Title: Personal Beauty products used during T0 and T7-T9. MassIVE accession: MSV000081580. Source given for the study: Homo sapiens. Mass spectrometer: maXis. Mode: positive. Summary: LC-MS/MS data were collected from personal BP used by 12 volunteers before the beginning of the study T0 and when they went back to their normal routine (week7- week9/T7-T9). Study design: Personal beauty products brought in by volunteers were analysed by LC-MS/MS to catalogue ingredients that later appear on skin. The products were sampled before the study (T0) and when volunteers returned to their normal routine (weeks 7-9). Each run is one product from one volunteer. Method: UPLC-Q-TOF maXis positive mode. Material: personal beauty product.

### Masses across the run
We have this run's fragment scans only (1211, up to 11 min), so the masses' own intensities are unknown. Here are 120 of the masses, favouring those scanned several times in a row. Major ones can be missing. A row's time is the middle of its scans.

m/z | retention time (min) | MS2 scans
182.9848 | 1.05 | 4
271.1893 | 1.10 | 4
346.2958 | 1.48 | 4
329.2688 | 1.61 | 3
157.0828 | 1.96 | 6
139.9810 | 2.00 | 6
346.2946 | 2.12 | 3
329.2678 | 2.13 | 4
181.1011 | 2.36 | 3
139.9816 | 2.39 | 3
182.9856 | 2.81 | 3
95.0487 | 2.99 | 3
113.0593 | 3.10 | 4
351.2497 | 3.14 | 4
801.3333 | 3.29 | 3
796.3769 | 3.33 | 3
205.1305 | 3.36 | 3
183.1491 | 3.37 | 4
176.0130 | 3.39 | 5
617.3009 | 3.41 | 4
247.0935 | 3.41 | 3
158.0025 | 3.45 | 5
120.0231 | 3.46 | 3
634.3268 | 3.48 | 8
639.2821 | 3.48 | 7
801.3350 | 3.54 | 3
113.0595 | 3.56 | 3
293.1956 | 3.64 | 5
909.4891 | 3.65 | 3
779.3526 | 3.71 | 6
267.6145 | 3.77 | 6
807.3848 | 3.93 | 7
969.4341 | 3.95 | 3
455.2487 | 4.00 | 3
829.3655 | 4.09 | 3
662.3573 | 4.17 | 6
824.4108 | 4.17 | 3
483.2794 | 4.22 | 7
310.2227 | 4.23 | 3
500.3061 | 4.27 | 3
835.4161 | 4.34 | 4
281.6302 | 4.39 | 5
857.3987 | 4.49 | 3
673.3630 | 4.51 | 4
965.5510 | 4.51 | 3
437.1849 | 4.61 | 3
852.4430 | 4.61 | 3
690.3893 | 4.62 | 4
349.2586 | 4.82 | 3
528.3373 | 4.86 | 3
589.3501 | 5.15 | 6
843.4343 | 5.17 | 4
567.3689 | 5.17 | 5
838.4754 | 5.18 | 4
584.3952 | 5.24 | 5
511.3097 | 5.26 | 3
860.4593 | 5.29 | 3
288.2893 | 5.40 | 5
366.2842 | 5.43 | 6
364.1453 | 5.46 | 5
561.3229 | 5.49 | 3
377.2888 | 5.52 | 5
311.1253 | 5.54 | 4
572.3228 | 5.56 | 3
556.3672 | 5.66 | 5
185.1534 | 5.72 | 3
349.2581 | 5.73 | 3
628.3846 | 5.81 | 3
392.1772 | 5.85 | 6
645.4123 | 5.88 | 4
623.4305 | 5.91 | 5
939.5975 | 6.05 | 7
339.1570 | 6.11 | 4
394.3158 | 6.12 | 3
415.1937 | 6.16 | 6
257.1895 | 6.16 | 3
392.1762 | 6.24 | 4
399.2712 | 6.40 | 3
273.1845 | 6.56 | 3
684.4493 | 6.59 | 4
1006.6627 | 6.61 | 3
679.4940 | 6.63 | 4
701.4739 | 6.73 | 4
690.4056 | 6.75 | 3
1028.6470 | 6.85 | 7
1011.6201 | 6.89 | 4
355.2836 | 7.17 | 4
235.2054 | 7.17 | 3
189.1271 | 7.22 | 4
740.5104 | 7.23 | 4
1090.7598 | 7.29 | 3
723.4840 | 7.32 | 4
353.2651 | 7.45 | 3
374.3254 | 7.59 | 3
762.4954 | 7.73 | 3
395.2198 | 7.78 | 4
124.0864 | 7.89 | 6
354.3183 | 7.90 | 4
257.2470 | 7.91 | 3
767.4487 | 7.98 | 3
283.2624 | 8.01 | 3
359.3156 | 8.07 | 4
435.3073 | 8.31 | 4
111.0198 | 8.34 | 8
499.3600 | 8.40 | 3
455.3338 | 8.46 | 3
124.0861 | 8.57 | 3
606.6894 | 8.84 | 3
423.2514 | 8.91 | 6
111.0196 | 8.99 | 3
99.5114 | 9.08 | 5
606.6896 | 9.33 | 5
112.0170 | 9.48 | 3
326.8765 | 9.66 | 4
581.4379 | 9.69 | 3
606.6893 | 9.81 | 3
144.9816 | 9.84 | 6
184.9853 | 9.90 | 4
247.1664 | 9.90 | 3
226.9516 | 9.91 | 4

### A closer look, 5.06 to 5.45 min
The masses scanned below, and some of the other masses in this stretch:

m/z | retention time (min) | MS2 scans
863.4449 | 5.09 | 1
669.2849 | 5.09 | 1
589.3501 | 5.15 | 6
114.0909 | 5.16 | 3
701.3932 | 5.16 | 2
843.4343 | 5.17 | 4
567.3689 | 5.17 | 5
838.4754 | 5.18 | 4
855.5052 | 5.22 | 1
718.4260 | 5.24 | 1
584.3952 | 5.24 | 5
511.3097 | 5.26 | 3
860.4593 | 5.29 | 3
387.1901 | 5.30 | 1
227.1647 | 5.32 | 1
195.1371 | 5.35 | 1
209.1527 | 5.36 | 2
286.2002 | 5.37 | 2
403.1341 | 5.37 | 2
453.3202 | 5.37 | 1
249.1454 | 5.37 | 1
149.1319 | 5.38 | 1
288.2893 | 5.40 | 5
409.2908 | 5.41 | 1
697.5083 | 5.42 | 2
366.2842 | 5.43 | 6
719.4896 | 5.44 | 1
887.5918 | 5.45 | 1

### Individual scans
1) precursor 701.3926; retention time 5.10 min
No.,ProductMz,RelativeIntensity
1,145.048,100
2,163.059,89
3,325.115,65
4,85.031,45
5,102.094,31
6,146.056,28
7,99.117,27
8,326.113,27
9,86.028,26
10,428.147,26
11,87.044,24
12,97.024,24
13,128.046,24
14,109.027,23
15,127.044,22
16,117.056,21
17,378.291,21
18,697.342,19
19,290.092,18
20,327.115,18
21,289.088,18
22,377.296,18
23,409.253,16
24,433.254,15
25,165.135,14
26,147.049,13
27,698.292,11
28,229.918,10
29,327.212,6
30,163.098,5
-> Ranked ion formulas (unconfirmed): C41H54FN4O3S+ 0.23. Low-mass fragments fit 99.117 C7H15+, 87.044 C4H7O2+.

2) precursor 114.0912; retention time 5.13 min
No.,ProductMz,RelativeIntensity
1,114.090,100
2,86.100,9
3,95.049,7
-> The ion is C6H12NO+. This scan alone may not settle the call.

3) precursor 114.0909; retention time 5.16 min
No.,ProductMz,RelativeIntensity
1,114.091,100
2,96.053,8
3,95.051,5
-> The ion is C6H12NO+. This scan alone may not settle the call.

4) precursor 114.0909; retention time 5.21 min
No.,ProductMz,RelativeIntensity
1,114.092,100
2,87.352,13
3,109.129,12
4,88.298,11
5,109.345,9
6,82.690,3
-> Tentative composition C6H12NO+. This scan alone may not settle the call.

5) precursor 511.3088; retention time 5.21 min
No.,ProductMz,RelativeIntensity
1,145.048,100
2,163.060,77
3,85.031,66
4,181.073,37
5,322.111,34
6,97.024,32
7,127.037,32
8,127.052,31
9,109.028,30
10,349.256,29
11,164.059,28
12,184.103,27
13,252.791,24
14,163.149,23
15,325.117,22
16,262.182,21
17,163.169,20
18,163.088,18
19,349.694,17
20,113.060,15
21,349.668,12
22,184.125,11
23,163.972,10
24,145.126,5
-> Tentative composition C24H47O11+. This scan alone may not settle the call. Some main peaks are unassigned, so the spectrum may be mixed.

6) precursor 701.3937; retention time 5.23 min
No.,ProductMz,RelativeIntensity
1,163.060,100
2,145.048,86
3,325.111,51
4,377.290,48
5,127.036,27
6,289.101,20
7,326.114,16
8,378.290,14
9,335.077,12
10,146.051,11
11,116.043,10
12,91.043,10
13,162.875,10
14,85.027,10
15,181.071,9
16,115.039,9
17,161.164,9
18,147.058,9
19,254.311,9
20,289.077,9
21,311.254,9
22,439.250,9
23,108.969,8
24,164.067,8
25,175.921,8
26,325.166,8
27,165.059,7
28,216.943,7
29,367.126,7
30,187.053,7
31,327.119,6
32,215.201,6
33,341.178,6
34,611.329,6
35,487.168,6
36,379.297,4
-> Precursor loses C12H20O10 to 377.290. Low-mass fragments fit 161.164 C8H21N2O+.

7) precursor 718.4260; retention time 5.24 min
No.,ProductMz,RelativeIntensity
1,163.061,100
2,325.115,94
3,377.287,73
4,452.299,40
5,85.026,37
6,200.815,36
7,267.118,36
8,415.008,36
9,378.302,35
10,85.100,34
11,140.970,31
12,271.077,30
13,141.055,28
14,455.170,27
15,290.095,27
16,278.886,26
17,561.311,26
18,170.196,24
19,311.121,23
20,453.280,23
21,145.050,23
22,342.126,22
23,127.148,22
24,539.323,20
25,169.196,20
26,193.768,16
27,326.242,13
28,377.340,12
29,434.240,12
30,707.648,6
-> Low-mass fragments fit 169.196 C12H25+, 127.148 C9H19+.

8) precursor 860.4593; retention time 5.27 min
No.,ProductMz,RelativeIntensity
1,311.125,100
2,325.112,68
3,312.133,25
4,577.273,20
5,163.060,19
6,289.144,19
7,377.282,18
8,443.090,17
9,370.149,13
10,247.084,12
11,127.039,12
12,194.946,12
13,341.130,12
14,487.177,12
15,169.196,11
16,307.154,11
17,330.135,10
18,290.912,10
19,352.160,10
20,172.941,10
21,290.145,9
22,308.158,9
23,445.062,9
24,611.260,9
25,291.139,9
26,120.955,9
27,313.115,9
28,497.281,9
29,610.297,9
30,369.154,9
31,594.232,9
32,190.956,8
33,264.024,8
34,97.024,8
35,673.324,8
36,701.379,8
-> Tentative composition C42H70NO17+. This scan alone may not settle the call. (p = 0.67).
Annotated peaks: m/z 127.039 C6H7O3+ | m/z 163.060 C6H11O5+ | m/z 169.196 C12H25+ | m/z 289.144 C17H21O4+ | m/z 291.139 C20H19O2+ | m/z 307.154 C17H23O5+ | m/z 311.125 C19H19O4+ | m/z 325.112 C12H21O10+ | m/z 330.135 C18H20NO5+ | m/z 341.130 C27H17+ | m/z 352.160 C14H26NO9+ | m/z 369.154 C18H25O8+ | m/z 370.149 C17H24NO8+ | m/z 377.282 C27H37O+ | m/z 443.090 C29H15O5+ | m/z 487.177 C22H31O12+ | m/z 673.324 C29H53O17+ | m/z 701.379 C35H57O14+

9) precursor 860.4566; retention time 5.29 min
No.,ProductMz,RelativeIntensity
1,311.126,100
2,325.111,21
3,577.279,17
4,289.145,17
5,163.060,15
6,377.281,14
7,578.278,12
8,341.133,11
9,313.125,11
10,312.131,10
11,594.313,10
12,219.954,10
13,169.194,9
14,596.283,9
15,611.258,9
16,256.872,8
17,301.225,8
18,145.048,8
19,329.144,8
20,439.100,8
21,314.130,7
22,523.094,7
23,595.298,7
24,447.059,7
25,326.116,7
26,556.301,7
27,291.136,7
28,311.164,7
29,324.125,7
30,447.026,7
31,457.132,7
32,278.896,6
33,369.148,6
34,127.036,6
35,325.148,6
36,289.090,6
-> Tentative composition C42H70NO17+. This scan alone may not settle the call. (p = 0.67).
Annotated peaks: m/z 145.048 C6H9O4+ | m/z 163.060 C6H11O5+ | m/z 169.194 C12H25+ | m/z 289.090 C12H17O8+ | m/z 289.145 C17H21O4+ | m/z 291.136 C20H19O2+ | m/z 311.126 C19H19O4+ | m/z 311.164 C20H23O3+ | m/z 313.125 C15H21O7+ | m/z 324.125 C19H18NO4+ | m/z 325.111 C12H21O10+ | m/z 325.148 C13H25O9+ | m/z 329.144 C12H25O10+ | m/z 341.133 C27H17+ | m/z 369.148 C25H21O3+ | m/z 377.281 C27H37O+ | m/z 439.100 C23H19O9+ | m/z 457.132 C20H25O12+ | m/z 523.094 C19H23O17+ | m/z 578.278 C26H44NO13+ | m/z 594.313 C27H48NO13+ | m/z 595.298 C27H47O14+ | m/z 611.258 C26H43O16+

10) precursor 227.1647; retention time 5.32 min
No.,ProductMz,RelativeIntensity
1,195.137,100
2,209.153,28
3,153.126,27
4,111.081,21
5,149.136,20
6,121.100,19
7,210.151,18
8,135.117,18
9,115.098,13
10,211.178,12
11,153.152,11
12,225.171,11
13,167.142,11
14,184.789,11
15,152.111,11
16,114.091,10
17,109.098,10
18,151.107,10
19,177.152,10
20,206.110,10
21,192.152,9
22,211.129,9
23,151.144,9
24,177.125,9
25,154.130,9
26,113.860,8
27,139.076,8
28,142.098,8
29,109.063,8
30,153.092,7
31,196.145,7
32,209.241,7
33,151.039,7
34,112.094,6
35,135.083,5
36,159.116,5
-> Ion C13H23O3+, likely [M+H]+ of C13H22O3; structure open. (p = 0.79).
Candidates for C13H22O3 [M+H]+, with the chance of each: Methyl dihydrojasmonate, CCCCCC1C(=O)CCC1CC(=O)OC (0.25) | methyl 2-[2-(3-methylbutyl)-3-oxocyclopentyl]acetate, COC(=O)CC1CCC(=O)C1CCC(C)C (0.07) | none of these (0.68)
Annotated peaks: m/z 111.081 C7H11O+ | m/z 135.117 C10H15+ (loss of C3H8O3) | m/z 139.076 C8H11O2+ (loss of C5H12O) | m/z 153.126 C10H17O+ (loss of C3H6O2) | m/z 159.116 C12H15+ | m/z 167.142 C11H19O+ (loss of C2H4O2) | m/z 195.137 C12H19O2+ (loss of CH4O) | m/z 209.153 C13H21O2+ (loss of H2O)

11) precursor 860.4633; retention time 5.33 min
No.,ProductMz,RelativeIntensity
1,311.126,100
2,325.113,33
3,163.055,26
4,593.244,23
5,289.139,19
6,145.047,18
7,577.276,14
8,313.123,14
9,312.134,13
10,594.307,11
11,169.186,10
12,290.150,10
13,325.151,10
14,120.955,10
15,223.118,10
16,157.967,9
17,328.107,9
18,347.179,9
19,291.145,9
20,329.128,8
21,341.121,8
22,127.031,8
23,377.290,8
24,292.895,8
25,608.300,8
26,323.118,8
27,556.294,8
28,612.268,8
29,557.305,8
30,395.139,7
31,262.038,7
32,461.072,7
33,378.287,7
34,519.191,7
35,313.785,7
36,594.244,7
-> Tentative composition C42H70NO17+. (p = 0.71).
Annotated peaks: m/z 163.055 C13H7+ | m/z 223.118 C9H19O6+ | m/z 291.145 C13H23O7+ | m/z 311.126 C19H19O4+ | m/z 313.123 C22H17O2+ | m/z 325.113 C12H21O10+ | m/z 341.121 C16H21O8+ | m/z 347.179 C27H23+ | m/z 377.290 C20H41O6+ | m/z 378.287 C19H40NO6+ | m/z 461.072 C21H17O12+ | m/z 519.191 C19H35O16+ | m/z 556.294 C24H46NO13+ | m/z 593.244 C26H41O15+ | m/z 594.244 C25H40NO15+ | m/z 594.307 C27H48NO13+ | m/z 612.268 C29H42NO13+

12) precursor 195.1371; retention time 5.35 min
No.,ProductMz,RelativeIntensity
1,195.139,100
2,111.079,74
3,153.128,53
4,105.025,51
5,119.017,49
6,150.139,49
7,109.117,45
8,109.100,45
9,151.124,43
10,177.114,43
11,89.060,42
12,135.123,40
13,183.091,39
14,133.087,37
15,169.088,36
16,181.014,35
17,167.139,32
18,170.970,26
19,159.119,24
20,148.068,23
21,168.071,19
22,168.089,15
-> The ion is C12H19O2+. This scan alone may not settle the call. Some main peaks are unassigned, so the spectrum may be mixed.

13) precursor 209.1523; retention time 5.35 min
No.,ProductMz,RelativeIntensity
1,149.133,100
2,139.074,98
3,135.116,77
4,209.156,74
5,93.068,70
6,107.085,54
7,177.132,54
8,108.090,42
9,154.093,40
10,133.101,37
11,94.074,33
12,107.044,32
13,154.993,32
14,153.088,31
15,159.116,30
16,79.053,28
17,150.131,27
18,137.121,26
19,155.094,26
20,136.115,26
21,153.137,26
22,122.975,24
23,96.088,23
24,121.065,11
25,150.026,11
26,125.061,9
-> Ranked ion formulas (unconfirmed): C13H21O2+ 0.12. Precursor loses C4H8 to 153.088. Low-mass fragments fit 149.133 C11H17+, 133.101 C10H13+.

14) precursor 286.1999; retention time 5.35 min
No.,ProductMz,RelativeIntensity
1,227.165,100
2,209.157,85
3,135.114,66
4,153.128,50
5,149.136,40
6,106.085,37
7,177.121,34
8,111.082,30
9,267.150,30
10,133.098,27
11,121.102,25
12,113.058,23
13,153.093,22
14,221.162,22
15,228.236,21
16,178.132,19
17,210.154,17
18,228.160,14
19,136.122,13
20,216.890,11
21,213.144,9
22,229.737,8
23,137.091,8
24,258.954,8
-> Tentative composition C15H28NO4+. This scan alone may not settle the call. Some main peaks are unassigned, so the spectrum may be mixed.

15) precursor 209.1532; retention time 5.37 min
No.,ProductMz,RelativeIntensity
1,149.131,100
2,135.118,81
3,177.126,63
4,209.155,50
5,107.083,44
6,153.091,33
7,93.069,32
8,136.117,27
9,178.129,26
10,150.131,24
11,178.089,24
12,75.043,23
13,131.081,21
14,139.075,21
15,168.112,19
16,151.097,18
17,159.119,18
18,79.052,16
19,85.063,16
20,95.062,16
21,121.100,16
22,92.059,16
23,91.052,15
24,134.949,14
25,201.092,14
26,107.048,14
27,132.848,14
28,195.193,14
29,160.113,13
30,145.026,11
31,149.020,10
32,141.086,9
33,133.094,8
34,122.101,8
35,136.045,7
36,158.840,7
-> The ion is C13H21O2+.

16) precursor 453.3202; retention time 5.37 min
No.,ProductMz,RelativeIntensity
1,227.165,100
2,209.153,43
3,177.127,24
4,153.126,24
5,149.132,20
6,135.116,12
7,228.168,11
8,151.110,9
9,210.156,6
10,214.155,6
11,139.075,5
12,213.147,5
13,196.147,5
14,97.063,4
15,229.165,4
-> The ion is C26H45O6+. (p = 0.99).
Annotated peaks: m/z 135.116 C10H15+ | m/z 139.075 C8H11O2+ | m/z 149.132 C11H17+ | m/z 151.110 C10H15O+ | m/z 153.126 C10H17O+ | m/z 177.127 C12H17O+ | m/z 209.153 C13H21O2+ | m/z 213.147 C12H21O3+ | m/z 227.165 C13H23O3+

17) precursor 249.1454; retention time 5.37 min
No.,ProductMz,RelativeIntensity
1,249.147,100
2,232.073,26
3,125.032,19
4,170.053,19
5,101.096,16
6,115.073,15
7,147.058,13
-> Tentative composition C13H22NaO3+. This ion alone may not settle the call.

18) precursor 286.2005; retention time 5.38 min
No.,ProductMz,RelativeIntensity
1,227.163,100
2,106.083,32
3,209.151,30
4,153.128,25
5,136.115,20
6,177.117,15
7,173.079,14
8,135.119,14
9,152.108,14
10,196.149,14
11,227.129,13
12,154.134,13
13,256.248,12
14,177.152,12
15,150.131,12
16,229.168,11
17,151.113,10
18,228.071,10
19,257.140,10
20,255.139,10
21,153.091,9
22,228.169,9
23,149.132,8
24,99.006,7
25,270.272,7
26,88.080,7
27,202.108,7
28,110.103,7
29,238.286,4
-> Tentative composition C15H28NO4+. This scan alone may not settle the call. (p = 0.78).
Annotated peaks: m/z 149.132 C11H17+ | m/z 151.113 C10H15O+ | m/z 152.108 C9H14NO+ | m/z 153.091 C9H13O2+ | m/z 153.128 C10H17O+ | m/z 173.079 C8H13O4+ | m/z 202.108 C9H16NO4+ (loss of C6H12) | m/z 227.129 C12H19O4+ (loss of C3H9N) | m/z 227.163 C13H23O3+ (loss of C2H5NO)

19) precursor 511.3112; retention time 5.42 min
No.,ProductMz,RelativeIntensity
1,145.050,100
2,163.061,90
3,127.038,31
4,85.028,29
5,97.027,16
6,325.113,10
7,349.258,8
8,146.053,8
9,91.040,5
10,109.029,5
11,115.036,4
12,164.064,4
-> Tentatively CCCCCCCCCCCCOC1OC(CO)C(OC2OC(CO)C(O)C(O)C2O)C(O)C1O or a related isomer (C24H46O11, [M+H]+). (p = 0.64).
Candidates for C24H46O11 [M+H]+, with the chance of each: CCCCCCCCCCCCOC1OC(CO)C(OC2OC(CO)C(O)C(O)C2O)C(O)C1O (0.29) | CCCCCCCCCCCCOC1OC(COC2OC(CO)C(O)C(O)C2O)C(O)C(O)C1O (0.16) | CCCCCCCCCCCCOC1OC(CO)C(O)C(O)C1OC1OC(CO)C(O)C(O)C1O (0.04) | none of these (0.51)
Annotated peaks: m/z 85.028 C4H5O2+ | m/z 91.040 C3H7O3+ | m/z 97.027 C5H5O2+ | m/z 109.029 C6H5O2+ | m/z 127.038 C6H7O3+ | m/z 145.050 C6H9O4+ | m/z 163.061 C6H11O5+ | m/z 325.113 C12H21O10+ | m/z 349.258 C18H37O6+

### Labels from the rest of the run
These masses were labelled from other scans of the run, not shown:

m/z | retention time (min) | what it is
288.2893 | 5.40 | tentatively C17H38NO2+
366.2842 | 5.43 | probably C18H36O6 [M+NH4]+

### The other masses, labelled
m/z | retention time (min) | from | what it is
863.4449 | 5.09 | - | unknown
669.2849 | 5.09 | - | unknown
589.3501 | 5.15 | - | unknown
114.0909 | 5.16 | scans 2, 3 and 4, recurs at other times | probably C6H12NO+ (perhaps background, or a peak's tail)
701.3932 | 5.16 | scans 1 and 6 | unknown
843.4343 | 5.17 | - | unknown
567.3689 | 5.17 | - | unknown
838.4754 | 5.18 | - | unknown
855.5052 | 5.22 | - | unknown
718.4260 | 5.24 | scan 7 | unknown
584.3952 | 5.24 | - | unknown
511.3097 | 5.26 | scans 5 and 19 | tentatively CCCCCCCCCCCCOC1OC(CO)C(OC2OC(CO)C(O)C(O)C2O)C(O)C1O or an isomer, C24H46O11 [M+H]+, usually a lab contaminant
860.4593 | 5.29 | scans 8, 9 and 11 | tentatively C42H70NO17+
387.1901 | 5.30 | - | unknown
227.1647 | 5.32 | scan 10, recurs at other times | probably C13H22O3 [M+H]+ (perhaps background, or a peak's tail)
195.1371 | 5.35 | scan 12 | probably C12H19O2+ (the spectrum may be mixed)
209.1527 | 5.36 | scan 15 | probably C13H21O2+
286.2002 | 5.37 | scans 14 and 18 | tentatively C15H28NO4+ (the spectrum may be mixed)
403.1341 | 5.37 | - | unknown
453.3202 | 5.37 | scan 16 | C26H45O6+
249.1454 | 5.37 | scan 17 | tentatively C13H22NaO3+
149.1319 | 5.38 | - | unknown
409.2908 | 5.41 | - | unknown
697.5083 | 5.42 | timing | probably [2M+H]+ of the molecule that gives 366.2842 (C18H36O6)
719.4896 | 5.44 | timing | probably [2M+Na]+ of the molecule that gives 366.2842 (C18H36O6)
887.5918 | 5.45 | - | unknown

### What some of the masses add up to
- At 5.43 min, 3 masses probably come from one molecule, C18H36O6: 366.2842 [M+NH4]+, 697.5083 [2M+H]+ and 719.4896 [2M+Na]+.